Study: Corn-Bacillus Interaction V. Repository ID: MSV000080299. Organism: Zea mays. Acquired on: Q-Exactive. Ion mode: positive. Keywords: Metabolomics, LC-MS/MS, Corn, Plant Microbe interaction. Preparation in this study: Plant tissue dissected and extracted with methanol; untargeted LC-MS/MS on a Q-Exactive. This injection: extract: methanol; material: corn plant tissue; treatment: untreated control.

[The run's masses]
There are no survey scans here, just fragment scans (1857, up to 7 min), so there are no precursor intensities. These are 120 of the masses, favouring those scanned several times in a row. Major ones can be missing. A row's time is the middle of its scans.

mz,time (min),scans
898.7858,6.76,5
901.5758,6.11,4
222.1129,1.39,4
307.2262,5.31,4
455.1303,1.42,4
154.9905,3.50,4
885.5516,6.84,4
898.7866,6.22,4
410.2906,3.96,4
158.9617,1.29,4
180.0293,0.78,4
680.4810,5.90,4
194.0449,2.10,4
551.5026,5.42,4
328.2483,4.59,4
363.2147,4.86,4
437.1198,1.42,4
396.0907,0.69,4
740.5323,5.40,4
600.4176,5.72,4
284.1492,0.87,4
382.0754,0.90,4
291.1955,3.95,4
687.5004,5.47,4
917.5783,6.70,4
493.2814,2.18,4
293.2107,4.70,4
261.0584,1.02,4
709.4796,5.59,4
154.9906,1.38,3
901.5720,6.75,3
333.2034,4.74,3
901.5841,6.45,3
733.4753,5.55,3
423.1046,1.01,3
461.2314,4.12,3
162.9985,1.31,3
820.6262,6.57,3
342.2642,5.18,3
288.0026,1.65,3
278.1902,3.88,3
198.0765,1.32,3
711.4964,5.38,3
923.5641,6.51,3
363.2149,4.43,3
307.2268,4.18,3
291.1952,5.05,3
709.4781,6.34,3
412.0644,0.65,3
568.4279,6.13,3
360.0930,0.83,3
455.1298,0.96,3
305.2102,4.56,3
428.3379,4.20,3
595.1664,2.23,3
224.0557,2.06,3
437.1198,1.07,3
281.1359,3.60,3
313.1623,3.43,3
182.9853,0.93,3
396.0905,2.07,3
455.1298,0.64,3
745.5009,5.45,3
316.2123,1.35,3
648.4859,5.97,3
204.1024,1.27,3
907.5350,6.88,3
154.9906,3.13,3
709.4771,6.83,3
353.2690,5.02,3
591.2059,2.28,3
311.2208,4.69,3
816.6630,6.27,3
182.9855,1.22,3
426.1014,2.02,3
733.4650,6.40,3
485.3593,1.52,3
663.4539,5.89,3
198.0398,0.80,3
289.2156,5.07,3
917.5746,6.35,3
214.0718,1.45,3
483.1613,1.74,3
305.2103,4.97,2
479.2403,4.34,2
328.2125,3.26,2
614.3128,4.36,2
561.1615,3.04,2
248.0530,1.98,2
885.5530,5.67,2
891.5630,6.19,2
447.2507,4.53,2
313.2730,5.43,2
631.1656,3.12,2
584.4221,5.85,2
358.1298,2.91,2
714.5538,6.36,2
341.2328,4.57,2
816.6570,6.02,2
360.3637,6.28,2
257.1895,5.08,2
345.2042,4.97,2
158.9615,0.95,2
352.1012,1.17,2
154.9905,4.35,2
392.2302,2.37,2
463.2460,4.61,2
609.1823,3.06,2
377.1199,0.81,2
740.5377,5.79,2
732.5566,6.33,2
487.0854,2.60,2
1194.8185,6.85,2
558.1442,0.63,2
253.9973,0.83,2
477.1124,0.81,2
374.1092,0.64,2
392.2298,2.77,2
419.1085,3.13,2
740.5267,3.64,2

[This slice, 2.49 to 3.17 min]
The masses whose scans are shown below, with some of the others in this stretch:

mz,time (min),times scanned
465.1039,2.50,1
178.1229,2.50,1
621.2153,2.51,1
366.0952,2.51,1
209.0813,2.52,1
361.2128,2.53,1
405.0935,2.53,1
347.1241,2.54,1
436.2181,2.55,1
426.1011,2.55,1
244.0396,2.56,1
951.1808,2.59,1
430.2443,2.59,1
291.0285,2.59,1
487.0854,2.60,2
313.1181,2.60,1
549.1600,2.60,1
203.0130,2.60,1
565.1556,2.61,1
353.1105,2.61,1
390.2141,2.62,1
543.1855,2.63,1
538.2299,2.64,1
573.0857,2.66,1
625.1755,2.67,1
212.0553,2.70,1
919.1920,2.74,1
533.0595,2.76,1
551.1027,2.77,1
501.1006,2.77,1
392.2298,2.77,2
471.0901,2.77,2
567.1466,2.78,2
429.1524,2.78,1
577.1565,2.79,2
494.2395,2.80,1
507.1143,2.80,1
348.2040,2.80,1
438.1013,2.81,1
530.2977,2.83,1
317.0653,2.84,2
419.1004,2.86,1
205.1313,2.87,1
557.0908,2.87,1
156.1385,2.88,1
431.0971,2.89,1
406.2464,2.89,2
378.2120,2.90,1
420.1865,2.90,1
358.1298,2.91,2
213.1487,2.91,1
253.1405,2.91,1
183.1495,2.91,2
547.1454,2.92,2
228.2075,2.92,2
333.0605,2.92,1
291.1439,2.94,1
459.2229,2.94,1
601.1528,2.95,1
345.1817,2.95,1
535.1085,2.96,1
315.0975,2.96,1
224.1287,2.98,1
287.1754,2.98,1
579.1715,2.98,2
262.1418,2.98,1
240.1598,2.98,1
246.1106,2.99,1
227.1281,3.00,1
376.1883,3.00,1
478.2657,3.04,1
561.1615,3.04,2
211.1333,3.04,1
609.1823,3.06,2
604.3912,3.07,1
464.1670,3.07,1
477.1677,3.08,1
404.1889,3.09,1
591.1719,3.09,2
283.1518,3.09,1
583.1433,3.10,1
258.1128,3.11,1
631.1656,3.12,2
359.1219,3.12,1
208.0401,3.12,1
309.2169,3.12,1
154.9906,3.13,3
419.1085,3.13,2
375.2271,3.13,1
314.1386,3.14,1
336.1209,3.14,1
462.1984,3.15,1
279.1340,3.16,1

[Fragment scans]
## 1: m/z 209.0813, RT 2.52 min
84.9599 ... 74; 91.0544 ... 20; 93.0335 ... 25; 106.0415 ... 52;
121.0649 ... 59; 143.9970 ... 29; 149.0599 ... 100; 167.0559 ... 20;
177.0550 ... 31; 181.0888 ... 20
Composition C11H13O4+; not identified further. (p = 0.99).
Peak formulas, by exact mass: 177.0550 C10H9O3+ (loss of CH4O); 149.0599 C9H9O2+ (loss of C2H4O2); 121.0649 C8H9O+ (loss of C3H4O3); 106.0415 C7H6O+•; 93.0335 C6H5O+; 91.0544 C7H7+

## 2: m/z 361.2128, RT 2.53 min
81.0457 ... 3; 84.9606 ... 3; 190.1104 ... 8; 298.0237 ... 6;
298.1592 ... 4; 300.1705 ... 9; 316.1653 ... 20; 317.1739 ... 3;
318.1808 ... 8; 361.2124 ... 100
Fragments with one fitting formula: 81.0457 C4H5N2+. Formula candidates: C20H29N2O4+, score 0.25. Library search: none.

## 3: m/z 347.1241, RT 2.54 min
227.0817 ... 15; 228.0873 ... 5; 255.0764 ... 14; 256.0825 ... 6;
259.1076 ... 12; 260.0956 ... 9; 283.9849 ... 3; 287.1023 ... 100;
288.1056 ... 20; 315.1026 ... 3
Ion C17H19N2O6+, likely [M+H]+ of C17H18N2O6; structure open. (p = 0.96).
Peak formulas, by exact mass: 287.1023 C15H15N2O4+ (loss of C2H4O2); 259.1076 C14H15N2O3+ (loss of C3H4O3); 255.0764 C14H11N2O3+ (loss of C3H8O3); 227.0817 C13H11N2O2+

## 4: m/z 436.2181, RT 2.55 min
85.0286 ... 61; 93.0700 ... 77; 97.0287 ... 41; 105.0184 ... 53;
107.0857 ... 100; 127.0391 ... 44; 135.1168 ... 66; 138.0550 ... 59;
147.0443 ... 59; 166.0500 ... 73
Composition C19H34NO10+; not identified further. (p = 0.99). Likely class: Prenol lipids.
Peak formulas, by exact mass: 166.0500 C8H8NO3+; 147.0443 C9H7O2+; 135.1168 C10H15+; 127.0391 C6H7O3+; 107.0857 C8H11+; 105.0184 C3H5O4+; 97.0287 C5H5O2+; 93.0700 C7H9+; 85.0286 C4H5O2+

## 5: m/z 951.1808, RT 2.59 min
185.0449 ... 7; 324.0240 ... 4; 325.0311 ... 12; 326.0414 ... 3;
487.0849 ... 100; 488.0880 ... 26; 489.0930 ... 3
Composition C42H40NaO24+; not identified further. (p = 0.98). Likely class: Flavonoids.
Peak formulas, by exact mass: 325.0311 C15H10NaO7+; 185.0449 C8H9O5+

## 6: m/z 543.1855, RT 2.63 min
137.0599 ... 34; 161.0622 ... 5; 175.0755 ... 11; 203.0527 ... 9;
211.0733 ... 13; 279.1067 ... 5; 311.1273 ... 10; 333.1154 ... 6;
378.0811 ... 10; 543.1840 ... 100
Tentatively COc1cc(C2Oc3c(OC)cc(C=CCOC4OC(CO)C(O)C(O)C4O)cc3C2CO)ccc1O or a related isomer (C26H32O11, [M+Na]+). (p = 0.50).
Peak formulas, by exact mass: 543.1840 C26H32NaO11+ (precursor); 333.1154 C12H22NaO9+; 211.0733 C12H12NaO2+; 203.0527 C6H12NaO6+; 175.0755 C11H11O2+; 137.0599 C8H9O2+

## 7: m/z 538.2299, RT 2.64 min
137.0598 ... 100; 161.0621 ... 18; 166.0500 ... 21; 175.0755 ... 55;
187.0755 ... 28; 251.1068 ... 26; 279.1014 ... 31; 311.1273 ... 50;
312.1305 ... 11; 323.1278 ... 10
Comes out with scan 6, and the two masses fit one molecule, C26H32O11, as [M+Na]+ there and [M+NH4]+ here. The ion is then C26H36NO11+.
Peak formulas, by exact mass: 311.1273 C19H19O4+; 279.1014 C18H15O3+; 251.1068 C17H15O2+; 187.0755 C12H11O2+; 175.0755 C11H11O2+; 166.0500 C8H8NO3+; 137.0598 C8H9O2+

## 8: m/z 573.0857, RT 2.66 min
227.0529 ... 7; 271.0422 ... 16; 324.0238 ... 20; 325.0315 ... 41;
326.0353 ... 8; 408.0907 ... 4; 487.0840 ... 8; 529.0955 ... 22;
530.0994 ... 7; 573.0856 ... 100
Level 3: C24H22O15 | [M+Na]+ | Quercetin 3-O-malonylglucoside or isomer | O=C(O)CC(=O)OCC1OC(Oc2c(-c3ccc(O)c(O)c3)oc3cc(O)cc(O)c3c2=O)C(O)C(O)C1O. Compound class: Flavonoids.
Peak formulas, by exact mass: 573.0856 C24H22NaO15+ (precursor); 529.0955 C23H22NaO13+ (loss of CO2); 487.0840 C21H20NaO12+ (loss of C3H2O3); 325.0315 C15H10NaO7+; 324.0238 C15H9NaO7+•; 271.0422 C9H12NaO8+; 227.0529 C8H12NaO6+

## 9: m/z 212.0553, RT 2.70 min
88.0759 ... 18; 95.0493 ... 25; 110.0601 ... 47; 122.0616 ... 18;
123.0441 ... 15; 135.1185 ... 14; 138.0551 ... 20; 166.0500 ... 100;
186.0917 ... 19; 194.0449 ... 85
Tentatively DIMBOA, COc1ccc2c(c1)OC(O)C(=O)N2O (C9H9NO5, [M+H]+). (p = 0.67). Likely class: Benzoxazines.
Peak formulas, by exact mass: 194.0449 C9H8NO4+ (loss of H2O); 166.0500 C8H8NO3+ (loss of CH2O2); 138.0551 C7H8NO2+ (loss of C2H2O3); 123.0441 C7H7O2+ (loss of C2H3NO3); 110.0601 C6H8NO+; 95.0493 C6H7O+
Possible structures for C9H9NO5 [M+H]+ (probability): DIMBOA, COc1ccc2c(c1)OC(O)C(=O)N2O (67%); N-hydroxy-N-(2-hydroxy-4-methoxyphenyl)-2-oxoacetamide, COc1ccc(N(O)C(=O)C=O)c(O)c1 (5%); 4-hydroxy-7-methoxy-4-oxido-1,4-benzoxazin-4-ium-2-ol, COc1ccc2c(c1)OC(O)=C[N+]2([O-])O (4%); not listed (24%)

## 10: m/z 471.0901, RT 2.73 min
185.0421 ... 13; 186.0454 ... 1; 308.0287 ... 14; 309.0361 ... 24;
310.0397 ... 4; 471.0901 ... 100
[M+Na]+ of C21H20O11; probably Kaempferol-3-O-glucoside, O=c1c(OC2OC(CO)C(O)C(O)C2O)c(-c2ccc(O)cc2)oc2cc(O)cc(O)c12 or a near isomer. (p = 0.82). Likely class: Flavonoids.
Peak formulas, by exact mass: 471.0901 C21H20NaO11+ (precursor); 309.0361 C15H10NaO6+; 308.0287 C15H9NaO6+•; 185.0421 C6H10NaO5+

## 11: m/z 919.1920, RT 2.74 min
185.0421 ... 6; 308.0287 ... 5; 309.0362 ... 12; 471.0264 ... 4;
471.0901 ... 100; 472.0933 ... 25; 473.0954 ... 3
Appears at about the same time as scan 10, and together they fit one molecule, C21H20O11, as [M+Na]+ there and [2M+Na]+ here. So this ion is probably C42H40NaO22+.
Peak formulas, by exact mass: 309.0362 C15H10NaO6+; 185.0421 C6H10NaO5+

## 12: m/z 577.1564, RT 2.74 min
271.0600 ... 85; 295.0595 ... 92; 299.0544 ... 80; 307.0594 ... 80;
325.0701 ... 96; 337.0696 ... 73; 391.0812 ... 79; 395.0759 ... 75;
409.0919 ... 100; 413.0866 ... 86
Ion C27H29O14+, likely [M+H]+ of C27H28O14; structure open. (p = 0.81).
Peak formulas, by exact mass: 413.0866 C21H17O9+; 409.0919 C22H17O8+; 395.0759 C21H15O8+; 337.0696 C19H13O6+; 325.0701 C18H13O6+; 307.0594 C18H11O5+; 299.0544 C16H11O6+; 295.0595 C17H11O5+; 271.0600 C15H11O5+

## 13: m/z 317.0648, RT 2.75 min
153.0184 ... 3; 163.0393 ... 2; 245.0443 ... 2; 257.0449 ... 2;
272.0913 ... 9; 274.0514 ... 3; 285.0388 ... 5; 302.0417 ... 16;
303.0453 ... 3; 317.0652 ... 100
Composition C16H13O7+; not identified further. (p = 0.99). Likely class: Flavonoids.
Peak formulas, by exact mass: 317.0652 C16H13O7+ (precursor); 302.0417 C15H10O7+•; 285.0388 C15H9O6+ (loss of CH4O); 257.0449 C14H9O5+ (loss of C2H4O2); 245.0443 C13H9O5+ (loss of C3H4O2); 163.0393 C9H7O3+; 153.0184 C7H5O4+

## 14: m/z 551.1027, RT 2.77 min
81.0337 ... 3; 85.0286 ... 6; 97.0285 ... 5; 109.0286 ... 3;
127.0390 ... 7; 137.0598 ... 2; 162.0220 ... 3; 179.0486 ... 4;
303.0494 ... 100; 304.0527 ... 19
Ion C24H23O15+, likely [M+H]+ of C24H22O15; structure open. (p = 0.96). Likely class: Flavonoids.
Peak formulas, by exact mass: 303.0494 C15H11O7+; 179.0486 C13H7O+; 127.0390 C6H7O3+; 97.0285 C5H5O2+; 85.0286 C4H5O2+

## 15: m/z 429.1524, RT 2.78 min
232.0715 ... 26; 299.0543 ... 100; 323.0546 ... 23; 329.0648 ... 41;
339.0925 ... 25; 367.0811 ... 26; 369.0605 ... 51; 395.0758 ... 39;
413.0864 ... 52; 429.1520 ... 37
Formula: undetermined. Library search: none.

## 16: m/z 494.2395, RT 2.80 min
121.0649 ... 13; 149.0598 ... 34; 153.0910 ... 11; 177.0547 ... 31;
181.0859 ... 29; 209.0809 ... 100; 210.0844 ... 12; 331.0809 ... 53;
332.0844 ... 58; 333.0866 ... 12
Ion C25H36NO9+, likely [M+NH4]+ of C25H32O9; structure open. This scan alone may not settle the call. (p = 0.87).
Peak formulas, by exact mass: 209.0809 C11H13O4+; 181.0859 C10H13O3+; 177.0547 C10H9O3+; 153.0910 C9H13O2+; 149.0598 C9H9O2+; 121.0649 C8H9O+
Possible structures for C25H32O9 [M+NH4]+ (probability): COc1cc(C(OC(C)=O)C(C)Oc2c(OC)cc(C=CCO)cc2OC)cc(OC)c1OC (10%); not listed (90%)

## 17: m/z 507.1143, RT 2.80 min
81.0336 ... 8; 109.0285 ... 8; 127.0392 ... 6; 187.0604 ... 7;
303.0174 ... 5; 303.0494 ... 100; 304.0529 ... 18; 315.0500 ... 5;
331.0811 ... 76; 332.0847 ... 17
Formula C23H22O13, ion [M+H]+. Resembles Quercetin-3-O-glucosyl-6''-acetate (CC(=O)OCC1OC(Oc2c(-c3ccc(O)c(O)c3)oc3cc(O)cc(O)c3c2=O)C(O)C(O)C1O) but not peak for peak; possibly an isomer. (Phenylpropanoids and polyketides / Flavonoids).
Peak formulas, by exact mass: 303.0494 C15H11O7+; 187.0604 C8H11O5+; 127.0392 C6H7O3+; 109.0285 C6H5O2+; 81.0336 C5H5O+

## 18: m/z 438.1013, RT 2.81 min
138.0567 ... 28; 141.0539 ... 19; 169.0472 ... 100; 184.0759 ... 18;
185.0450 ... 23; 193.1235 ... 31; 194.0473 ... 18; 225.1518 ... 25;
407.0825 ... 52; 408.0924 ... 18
Ion C17H21NNaO11+, likely [M+Na]+ of C17H21NO11; structure open. Another ion of the same compound would help confirm this. (p = 0.79).
Peak formulas, by exact mass: 408.0924 C16H19NNaO10+ (loss of CH2O); 407.0825 C16H18NNaO10+•; 193.1235 C12H17O2+; 185.0450 C8H9O5+; 184.0759 C12H10NO+; 169.0472 C6H10NaO4+; 141.0539 C7H9O3+

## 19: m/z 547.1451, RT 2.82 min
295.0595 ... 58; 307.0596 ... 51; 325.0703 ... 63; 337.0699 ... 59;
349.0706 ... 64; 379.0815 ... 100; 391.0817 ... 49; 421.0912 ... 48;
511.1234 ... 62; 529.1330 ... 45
Ion C26H27O13+, likely [M+H]+ of C26H26O13; structure open. (p = 0.78). Likely class: Flavonoids.
Peak formulas, by exact mass: 529.1330 C26H25O12+ (loss of H2O); 511.1234 C26H23O11+ (loss of 2 H2O); 421.0912 C23H17O8+; 379.0815 C21H15O7+; 349.0706 C20H13O6+; 337.0699 C19H13O6+; 325.0703 C18H13O6+; 307.0596 C18H11O5+; 295.0595 C17H11O5+

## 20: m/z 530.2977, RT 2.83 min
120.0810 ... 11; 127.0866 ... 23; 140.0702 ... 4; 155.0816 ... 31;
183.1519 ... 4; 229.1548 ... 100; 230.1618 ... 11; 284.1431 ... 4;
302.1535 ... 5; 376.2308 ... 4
Ion C27H40N5O6+, likely [M+H]+ of C27H39N5O6; structure open. (p = 0.98). Likely class: Polypeptides.
Peak formulas, by exact mass: 284.1431 C21H18N+; 230.1618 C9H20N5O2+; 229.1548 C11H21N2O3+; 155.0816 C7H11N2O2+; 140.0702 C7H10NO2+; 127.0866 C6H11N2O+; 120.0810 C8H10N+
Possible structures for C27H39N5O6 [M+H]+ (probability): CCC(C)C(NC(=O)C1CCCN1C(=O)C(Cc1ccccc1)NC(=O)C1CCCN1C(=O)CN)C(=O)O (49%); CC(C)CC(NC(=O)C1CCCN1C(=O)C(Cc1ccccc1)NC(=O)C1CCCN1C(=O)CN)C(=O)O (21%); not listed (30%)

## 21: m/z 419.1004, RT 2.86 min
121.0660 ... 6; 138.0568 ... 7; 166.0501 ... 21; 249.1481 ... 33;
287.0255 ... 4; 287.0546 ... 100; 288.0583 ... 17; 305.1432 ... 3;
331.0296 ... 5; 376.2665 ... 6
Ion formula probably C20H19O10+. This scan alone may not settle the call. (p = 0.84).
Peak formulas, by exact mass: 287.0546 C15H11O6+

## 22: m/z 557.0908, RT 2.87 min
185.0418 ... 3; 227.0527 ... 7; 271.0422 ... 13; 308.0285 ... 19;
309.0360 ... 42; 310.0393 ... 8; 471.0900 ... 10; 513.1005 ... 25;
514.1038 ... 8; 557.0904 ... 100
Level 3: related to the [M+Na]+ ion of Quercetin 3-O-malonylglucoside, O=C(O)CC(=O)OCC1OC(Oc2c(-c3ccc(O)c(O)c3)oc3cc(O)cc(O)c3c2=O)C(O)C(O)C1O, with -O (-15.9949 Da). Formula C24H22O14, [M+Na]+. Likely change: one oxygen fewer (a deoxy form). The scaffold is a hypothesis.
Peak formulas, by exact mass: 557.0904 C24H22NaO14+ (precursor); 513.1005 C23H22NaO12+ (loss of CO2); 471.0900 C21H20NaO11+ (loss of C3H2O3); 309.0360 C15H10NaO6+; 308.0285 C15H9NaO6+•; 271.0422 C9H12NaO8+; 227.0527 C8H12NaO6+; 185.0418 C6H10NaO5+

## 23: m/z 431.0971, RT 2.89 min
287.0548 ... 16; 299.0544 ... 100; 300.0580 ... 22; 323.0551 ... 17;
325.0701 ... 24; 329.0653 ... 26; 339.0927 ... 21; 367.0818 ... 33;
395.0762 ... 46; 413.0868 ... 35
Composition C21H19O10+; not identified further. (p = 0.99). Likely class: Flavonoids.
Peak formulas, by exact mass: 413.0868 C21H17O9+ (loss of H2O); 395.0762 C21H15O8+ (loss of 2 H2O); 367.0818 C20H15O7+ (loss of CH2O2 + H2O); 329.0653 C17H13O7+; 325.0701 C18H13O6+; 323.0551 C18H11O6+; 299.0544 C16H11O6+; 287.0548 C15H11O6+

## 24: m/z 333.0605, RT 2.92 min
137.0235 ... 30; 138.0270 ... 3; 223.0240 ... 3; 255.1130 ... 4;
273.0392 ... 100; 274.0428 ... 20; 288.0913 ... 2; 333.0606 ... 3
Ion C16H13O8+, likely [M+H]+ of C16H12O8; structure open. (p = 0.93).
Peak formulas, by exact mass: 333.0606 C16H13O8+ (precursor); 273.0392 C14H9O6+ (loss of C2H4O2); 137.0235 C7H5O3+
Possible structures for C16H12O8 [M+H]+ (probability): COC(=O)C12Oc3cccc(O)c3C(=O)C1=C(O)OC=C(C)C2=O (13%); COC1(C(=O)c2ccc(O)c(O)c2)Oc2cc(O)cc(O)c2C1=O (4%); Xanthepinone, COC(=O)C1(O)C(=O)C(C)=COc2oc3cccc(O)c3c(=O)c21 (3%); not listed (80%)

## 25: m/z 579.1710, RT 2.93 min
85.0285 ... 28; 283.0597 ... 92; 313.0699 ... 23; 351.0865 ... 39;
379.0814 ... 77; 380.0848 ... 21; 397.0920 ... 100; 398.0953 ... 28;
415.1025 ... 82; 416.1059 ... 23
C27H30O14, [M+H]+: isovitexin 2''-O-rhamnoside or an isomer (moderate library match). CC1OC(OC2C(c3c(O)cc4oc(-c5ccc(O)cc5)cc(=O)c4c3O)OC(CO)C(O)C2O)C(O)C(O)C1O Could also be Vitexin-2''-O-rhamnoside (CC1OC(OC2C(c3c(O)cc(O)c4c(=O)cc(-c5ccc(O)cc5)oc34)OC(CO)C(O)C2O)C(O)C(O)C1O). (Flavonoids).
Peak formulas, by exact mass: 415.1025 C21H19O9+; 397.0920 C21H17O8+; 351.0865 C20H15O6+; 313.0699 C17H13O6+; 283.0597 C16H11O5+; 85.0285 C4H5O2+

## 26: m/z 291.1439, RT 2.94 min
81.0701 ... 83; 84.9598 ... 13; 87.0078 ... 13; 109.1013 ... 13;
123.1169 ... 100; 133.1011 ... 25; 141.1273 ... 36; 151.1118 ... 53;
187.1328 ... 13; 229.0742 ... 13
Ion C13H23O7+, likely [M+H]+ of C13H22O7; structure open. (p = 0.98).
Peak formulas, by exact mass: 187.1328 C10H19O3+; 151.1118 C10H15O+; 141.1273 C9H17O+; 133.1011 C10H13+; 123.1169 C9H15+; 109.1013 C8H13+; 87.0078 C3H3O3+; 81.0701 C6H9+

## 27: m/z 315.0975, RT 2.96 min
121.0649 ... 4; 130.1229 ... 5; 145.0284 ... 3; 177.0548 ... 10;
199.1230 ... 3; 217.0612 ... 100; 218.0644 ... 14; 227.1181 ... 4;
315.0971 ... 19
Formula candidates: C16H15N2O5+, score 0.88. Top candidate: [M+H]+ of C16H14N2O5. If C16H15N2O5+: peaks explained: 217.0612 C11H9N2O3+, 177.0548 C10H9O3+. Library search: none.

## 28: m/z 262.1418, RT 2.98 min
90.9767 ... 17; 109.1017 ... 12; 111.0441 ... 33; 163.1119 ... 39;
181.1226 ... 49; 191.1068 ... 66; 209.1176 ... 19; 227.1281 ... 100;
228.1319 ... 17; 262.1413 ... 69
Composition C13H21NNaO3+; not identified further. Another ion of the same compound would help confirm this. (p = 0.94).
Peak formulas, by exact mass: 262.1413 C13H21NNaO3+ (precursor); 209.1176 C12H17O3+ (loss of CH4NNa); 191.1068 C12H15O2+; 181.1226 C11H17O2+ (loss of C2H4NNaO); 163.1119 C11H15O+ (loss of C2H6NNaO2); 111.0441 C6H7O2+; 109.1017 C8H13+

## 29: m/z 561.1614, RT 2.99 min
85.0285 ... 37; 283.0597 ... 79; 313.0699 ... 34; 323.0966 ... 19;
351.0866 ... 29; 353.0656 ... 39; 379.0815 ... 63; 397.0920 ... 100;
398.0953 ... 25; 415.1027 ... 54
Comes out with scan 25, and the two masses fit one molecule, C27H30O14, as [M+H]+ there and [M+H-H2O]+ here. Going by this scan only: [M+H]+ of C27H28O13: cassiaoccidentalin A, CC1OC(c2c(O)cc3oc(-c4ccc(O)cc4)cc(=O)c3c2O)C(OC2OC(C)C(O)C(O)C2O)C(=O)C1O, or an isomer much like it. (p = 0.92). Likely class: Flavonoids.
Peak formulas, by exact mass: 415.1027 C21H19O9+; 397.0920 C21H17O8+; 379.0815 C21H15O7+; 353.0656 C19H13O7+; 351.0866 C20H15O6+; 323.0966 C12H19O10+; 313.0699 C17H13O6+; 283.0597 C16H11O5+; 85.0285 C4H5O2+
Possible structures for C27H28O13 [M+H]+ (probability): cassiaoccidentalin A, CC1OC(c2c(O)cc3oc(-c4ccc(O)cc4)cc(=O)c3c2O)C(OC2OC(C)C(O)C(O)C2O)C(=O)C1O (17%); CC1OC(c2c(O)cc(O)c3c(=O)cc(-c4ccc(O)cc4)oc23)C(OC2OC(C)C(O)C(O)C2O)C(=O)C1O (4%); not listed (79%)

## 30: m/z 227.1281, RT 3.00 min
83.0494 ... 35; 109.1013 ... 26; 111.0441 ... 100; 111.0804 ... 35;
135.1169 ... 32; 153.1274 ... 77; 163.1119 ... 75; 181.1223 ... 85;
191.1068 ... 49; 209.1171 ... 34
Composition C12H19O4+; not identified further. (p = 1.00).
Peak formulas, by exact mass: 209.1171 C12H17O3+ (loss of H2O); 191.1068 C12H15O2+ (loss of 2 H2O); 181.1223 C11H17O2+ (loss of CH2O2); 163.1119 C11H15O+ (loss of CH2O2 + H2O); 153.1274 C10H17O+ (loss of C2H2O3); 135.1169 C10H15+ (loss of C2H4O4); 111.0804 C7H11O+; 111.0441 C6H7O2+; 109.1013 C8H13+; 83.0494 C5H7O+

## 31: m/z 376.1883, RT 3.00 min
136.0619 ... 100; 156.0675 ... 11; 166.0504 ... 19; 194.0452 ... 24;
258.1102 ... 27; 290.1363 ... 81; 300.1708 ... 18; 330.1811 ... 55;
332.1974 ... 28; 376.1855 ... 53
Precursor loses CO2 to 332.1974. Formula: undetermined. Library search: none.

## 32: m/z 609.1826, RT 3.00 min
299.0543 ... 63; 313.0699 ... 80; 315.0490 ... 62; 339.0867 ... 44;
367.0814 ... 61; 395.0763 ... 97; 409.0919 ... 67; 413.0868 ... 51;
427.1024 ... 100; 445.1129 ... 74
Ion C28H33O15+, likely [M+H]+ of C28H32O15; structure open. (p = 0.99).
Peak formulas, by exact mass: 445.1129 C22H21O10+; 427.1024 C22H19O9+; 413.0868 C21H17O9+; 367.0814 C20H15O7+; 339.0867 C19H15O6+; 315.0490 C16H11O7+; 313.0699 C17H13O6+; 299.0543 C16H11O6+

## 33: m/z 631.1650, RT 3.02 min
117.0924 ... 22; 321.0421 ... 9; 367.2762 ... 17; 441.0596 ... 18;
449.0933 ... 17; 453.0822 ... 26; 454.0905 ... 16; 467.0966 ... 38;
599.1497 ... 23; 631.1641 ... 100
Comes out with scan 32, and together they fit one molecule, C28H32O15, as [M+H]+ there and [M+Na]+ here. That would make the ion C28H32NaO15+.
Peak formulas, by exact mass: 631.1641 C28H32NaO15+ (precursor); 467.0966 C22H20NaO10+; 453.0822 C21H18NaO10+; 321.0421 C9H14NaO11+

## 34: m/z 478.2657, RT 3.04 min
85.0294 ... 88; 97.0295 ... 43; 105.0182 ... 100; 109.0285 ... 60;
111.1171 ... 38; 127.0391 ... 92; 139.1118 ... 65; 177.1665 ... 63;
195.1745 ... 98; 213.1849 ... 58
Composition C22H40NO10+; not identified further. (p = 0.97).
Peak formulas, by exact mass: 213.1849 C13H25O2+; 195.1745 C13H23O+; 139.1118 C9H15O+; 127.0391 C6H7O3+; 111.1171 C8H15+; 109.0285 C6H5O2+; 105.0182 C3H5O4+; 85.0294 C4H5O2+

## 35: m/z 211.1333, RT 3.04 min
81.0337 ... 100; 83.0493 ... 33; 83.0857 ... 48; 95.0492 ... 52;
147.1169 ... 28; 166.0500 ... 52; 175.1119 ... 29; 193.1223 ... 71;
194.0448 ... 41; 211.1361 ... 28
Composition C12H19O3+; not identified further. (p = 0.99).
Peak formulas, by exact mass: 193.1223 C12H17O2+ (loss of H2O); 175.1119 C12H15O+ (loss of 2 H2O); 147.1169 C11H15+ (loss of CH2O2 + H2O); 95.0492 C6H7O+; 83.0857 C6H11+; 83.0493 C5H7O+; 81.0337 C5H5O+

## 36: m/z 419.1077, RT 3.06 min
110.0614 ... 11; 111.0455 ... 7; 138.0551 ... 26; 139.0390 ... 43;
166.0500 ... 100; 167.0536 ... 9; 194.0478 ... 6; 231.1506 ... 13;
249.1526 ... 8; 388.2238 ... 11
Formula candidates: C20H20FN2O5S+, score 0.11. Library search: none.

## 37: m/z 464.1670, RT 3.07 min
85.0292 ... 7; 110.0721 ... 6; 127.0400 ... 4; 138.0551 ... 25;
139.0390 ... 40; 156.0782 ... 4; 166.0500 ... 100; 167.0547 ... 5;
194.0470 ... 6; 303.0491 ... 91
Fragments with one fitting formula: 85.0292 C4H5O2+. Formula candidates: C19H31NO10P+, score 0.35; C21H26N3O9+, score 0.30. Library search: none.

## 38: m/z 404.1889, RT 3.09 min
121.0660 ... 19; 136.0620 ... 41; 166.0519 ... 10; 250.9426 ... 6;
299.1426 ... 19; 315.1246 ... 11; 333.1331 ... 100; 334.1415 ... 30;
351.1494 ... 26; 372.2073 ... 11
Ion C18H30NO9+, likely [M+NH4]+ of C18H26O9; structure open. This scan alone may not settle the call. (p = 0.79).
Peak formulas, by exact mass: 334.1415 C18H22O6+•; 333.1331 C18H21O6+; 315.1246 C18H19O5+
Possible structures for C18H26O9 [M+NH4]+ (probability): O=C(O)CCC1(CCC(=O)O)CCCC(CCC(=O)O)(CCC(=O)O)C1=O (13%); O=C(O)CCC1(CCC(=O)O)CCCC2(CCC(=O)O)CCC(=O)OC12O (4%); O=C(O)CC(CCCC1=CCC(CCCC(CC(=O)O)C(=O)O)O1)C(=O)O (4%); O=C(O)CCC1(CCC(=O)O)CCCC(=O)C1(CCC(=O)O)CCC(=O)O (3%); not listed (76%)

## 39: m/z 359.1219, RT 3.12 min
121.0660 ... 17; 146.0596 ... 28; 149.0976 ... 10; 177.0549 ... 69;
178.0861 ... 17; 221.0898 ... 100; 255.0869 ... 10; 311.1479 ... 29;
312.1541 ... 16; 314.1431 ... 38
Formula: undetermined. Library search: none.

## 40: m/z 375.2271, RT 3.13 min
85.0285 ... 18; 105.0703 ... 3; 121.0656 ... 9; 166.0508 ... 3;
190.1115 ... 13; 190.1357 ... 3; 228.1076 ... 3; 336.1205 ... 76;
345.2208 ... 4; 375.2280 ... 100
Ion formula probably C21H31N2O4+. Another ion of the same compound would help confirm this.

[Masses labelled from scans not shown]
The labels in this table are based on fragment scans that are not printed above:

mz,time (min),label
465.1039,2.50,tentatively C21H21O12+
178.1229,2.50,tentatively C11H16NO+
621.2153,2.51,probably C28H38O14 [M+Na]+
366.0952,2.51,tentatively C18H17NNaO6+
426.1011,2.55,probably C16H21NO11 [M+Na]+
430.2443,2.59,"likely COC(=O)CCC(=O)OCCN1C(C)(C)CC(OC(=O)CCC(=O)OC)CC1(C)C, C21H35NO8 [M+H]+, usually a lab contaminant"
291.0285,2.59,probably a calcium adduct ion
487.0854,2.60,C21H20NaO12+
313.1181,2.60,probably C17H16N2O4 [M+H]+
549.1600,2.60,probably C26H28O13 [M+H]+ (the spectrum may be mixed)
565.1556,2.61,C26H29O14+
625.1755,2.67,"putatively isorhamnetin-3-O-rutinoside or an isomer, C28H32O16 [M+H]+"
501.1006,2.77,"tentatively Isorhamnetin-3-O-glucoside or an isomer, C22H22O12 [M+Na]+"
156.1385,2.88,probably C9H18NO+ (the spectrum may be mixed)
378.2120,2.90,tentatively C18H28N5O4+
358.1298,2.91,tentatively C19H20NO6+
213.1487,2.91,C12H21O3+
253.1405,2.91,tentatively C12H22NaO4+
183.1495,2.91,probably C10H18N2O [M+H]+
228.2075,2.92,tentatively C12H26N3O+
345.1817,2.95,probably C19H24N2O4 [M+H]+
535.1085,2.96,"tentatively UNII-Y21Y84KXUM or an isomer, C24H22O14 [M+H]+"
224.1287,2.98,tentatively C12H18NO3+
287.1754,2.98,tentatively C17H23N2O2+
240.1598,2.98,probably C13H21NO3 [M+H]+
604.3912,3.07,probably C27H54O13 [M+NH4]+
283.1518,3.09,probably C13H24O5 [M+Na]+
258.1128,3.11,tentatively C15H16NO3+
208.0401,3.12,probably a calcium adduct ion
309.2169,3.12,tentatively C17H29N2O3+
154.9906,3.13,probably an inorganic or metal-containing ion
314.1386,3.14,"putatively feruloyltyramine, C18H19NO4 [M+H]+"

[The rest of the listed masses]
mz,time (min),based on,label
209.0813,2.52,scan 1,C11H13O4+
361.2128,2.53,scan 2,unlabelled
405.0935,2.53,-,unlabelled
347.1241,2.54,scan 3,probably C17H18N2O6 [M+H]+
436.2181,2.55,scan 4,C19H34NO10+
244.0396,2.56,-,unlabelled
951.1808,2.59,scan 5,C42H40NaO24+
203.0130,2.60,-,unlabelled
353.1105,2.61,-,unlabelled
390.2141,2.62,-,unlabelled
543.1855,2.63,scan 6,"tentatively COc1cc(C2Oc3c(OC)cc(C=CCOC4OC(CO)C(O)C(O)C4O)cc3C2CO)ccc1O or an isomer, C26H32O11 [M+Na]+"
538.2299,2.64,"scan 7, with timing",probably [M+NH4]+ of the molecule that gives 543.1855 (C26H32O11)
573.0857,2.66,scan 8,"tentatively Quercetin 3-O-malonylglucoside or an isomer, C24H22O15 [M+Na]+"
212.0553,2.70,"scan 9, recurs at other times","tentatively DIMBOA, C9H9NO5 [M+H]+ (perhaps background, or a peak's tail)"
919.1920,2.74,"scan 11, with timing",probably [2M+Na]+ of the molecule that gives 471.0901 (likely Kaempferol-3-O-glucoside or an isomer)
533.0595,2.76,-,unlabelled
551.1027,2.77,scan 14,probably C24H22O15 [M+H]+
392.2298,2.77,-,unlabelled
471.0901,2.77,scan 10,"likely Kaempferol-3-O-glucoside or an isomer, C21H20O11 [M+Na]+"
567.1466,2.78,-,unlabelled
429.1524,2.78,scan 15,unlabelled
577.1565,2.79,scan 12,probably C27H28O14 [M+H]+
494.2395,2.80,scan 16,probably C25H32O9 [M+NH4]+
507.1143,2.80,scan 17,"tentatively Quercetin-3-O-glucosyl-6''-acetate or an isomer, C23H22O13 [M+H]+"
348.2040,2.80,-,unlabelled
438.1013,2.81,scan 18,probably C17H21NO11 [M+Na]+
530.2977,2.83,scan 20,probably C27H39N5O6 [M+H]+
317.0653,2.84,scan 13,C16H13O7+
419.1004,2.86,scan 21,tentatively C20H19O10+
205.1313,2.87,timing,probably [M+Na]+ of the molecule that gives 183.1495 (C10H18N2O)
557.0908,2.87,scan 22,probably C24H22O14 [M+Na]+
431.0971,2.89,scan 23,C21H19O10+
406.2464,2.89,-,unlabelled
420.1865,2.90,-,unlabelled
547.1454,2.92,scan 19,probably C26H26O13 [M+H]+
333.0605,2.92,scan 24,probably C16H12O8 [M+H]+
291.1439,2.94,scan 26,probably C13H22O7 [M+H]+
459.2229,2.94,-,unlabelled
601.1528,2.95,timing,probably [M+Na]+ of the molecule that gives 579.1715 (tentatively isovitexin 2''-O-rhamnoside or an isomer)
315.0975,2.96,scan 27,unlabelled
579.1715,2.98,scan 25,"tentatively isovitexin 2''-O-rhamnoside or an isomer, C27H30O14 [M+H]+"
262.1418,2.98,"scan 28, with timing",probably [M+Na]+ of the molecule that gives 240.1598 (C13H21NO3)
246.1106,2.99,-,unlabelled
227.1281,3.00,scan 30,C12H19O4+
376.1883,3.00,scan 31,unlabelled
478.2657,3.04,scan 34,C22H40NO10+
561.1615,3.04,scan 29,"cassiaoccidentalin A or an isomer, C27H28O13 [M+H]+"
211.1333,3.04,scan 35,C12H19O3+
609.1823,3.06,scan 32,probably C28H32O15 [M+H]+
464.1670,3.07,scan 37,unlabelled
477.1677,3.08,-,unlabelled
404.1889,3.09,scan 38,probably C18H26O9 [M+NH4]+
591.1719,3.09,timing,probably [M+H-H2O]+ of the molecule that gives 609.1823 (C28H32O15)
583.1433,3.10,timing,probably [M+Na]+ of the molecule that gives 561.1615 (cassiaoccidentalin A or an isomer)
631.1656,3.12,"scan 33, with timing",probably [M+Na]+ of the molecule that gives 609.1823 (C28H32O15)
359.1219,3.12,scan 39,unlabelled
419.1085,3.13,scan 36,unlabelled
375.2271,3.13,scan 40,tentatively C21H31N2O4+
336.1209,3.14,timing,probably [M+Na]+ of the molecule that gives 314.1386 (putatively feruloyltyramine)
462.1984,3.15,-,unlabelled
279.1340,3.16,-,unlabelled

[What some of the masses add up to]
- At 2.63 min, 2 masses probably come from one molecule, tentatively COc1cc(C2Oc3c(OC)cc(C=CCOC4OC(CO)C(O)C(O)C4O)cc3C2CO)ccc1O or an isomer (C26H32O11): 543.1855 [M+Na]+ and 538.2299 [M+NH4]+.
- At 2.77 min, 2 masses probably come from one molecule, likely Kaempferol-3-O-glucoside or an isomer (C21H20O11): 471.0901 [M+Na]+ and 919.1920 [2M+Na]+.
- At 2.91 min, 2 masses probably come from one molecule, C10H18N2O: 183.1495 [M+H]+ and 205.1313 [M+Na]+.
- At 2.98 min, 2 masses probably come from one molecule, tentatively isovitexin 2''-O-rhamnoside or an isomer (C27H30O14): 579.1715 [M+H]+ and 601.1528 [M+Na]+.
- At 2.98 min, 2 masses probably come from one molecule, C13H21NO3: 240.1598 [M+H]+ and 262.1418 [M+Na]+.
- At 3.04 min, 2 masses probably come from one molecule, cassiaoccidentalin A or an isomer (C27H28O13): 561.1615 [M+H]+ and 583.1433 [M+Na]+.
- At 3.06 min, 3 masses probably come from one molecule, C28H32O15: 609.1823 [M+H]+, 631.1656 [M+Na]+ and 591.1719 [M+H-H2O]+.
- At 3.14 min, 2 masses probably come from one molecule, putatively feruloyltyramine (C18H19NO4): 314.1386 [M+H]+ and 336.1209 [M+Na]+.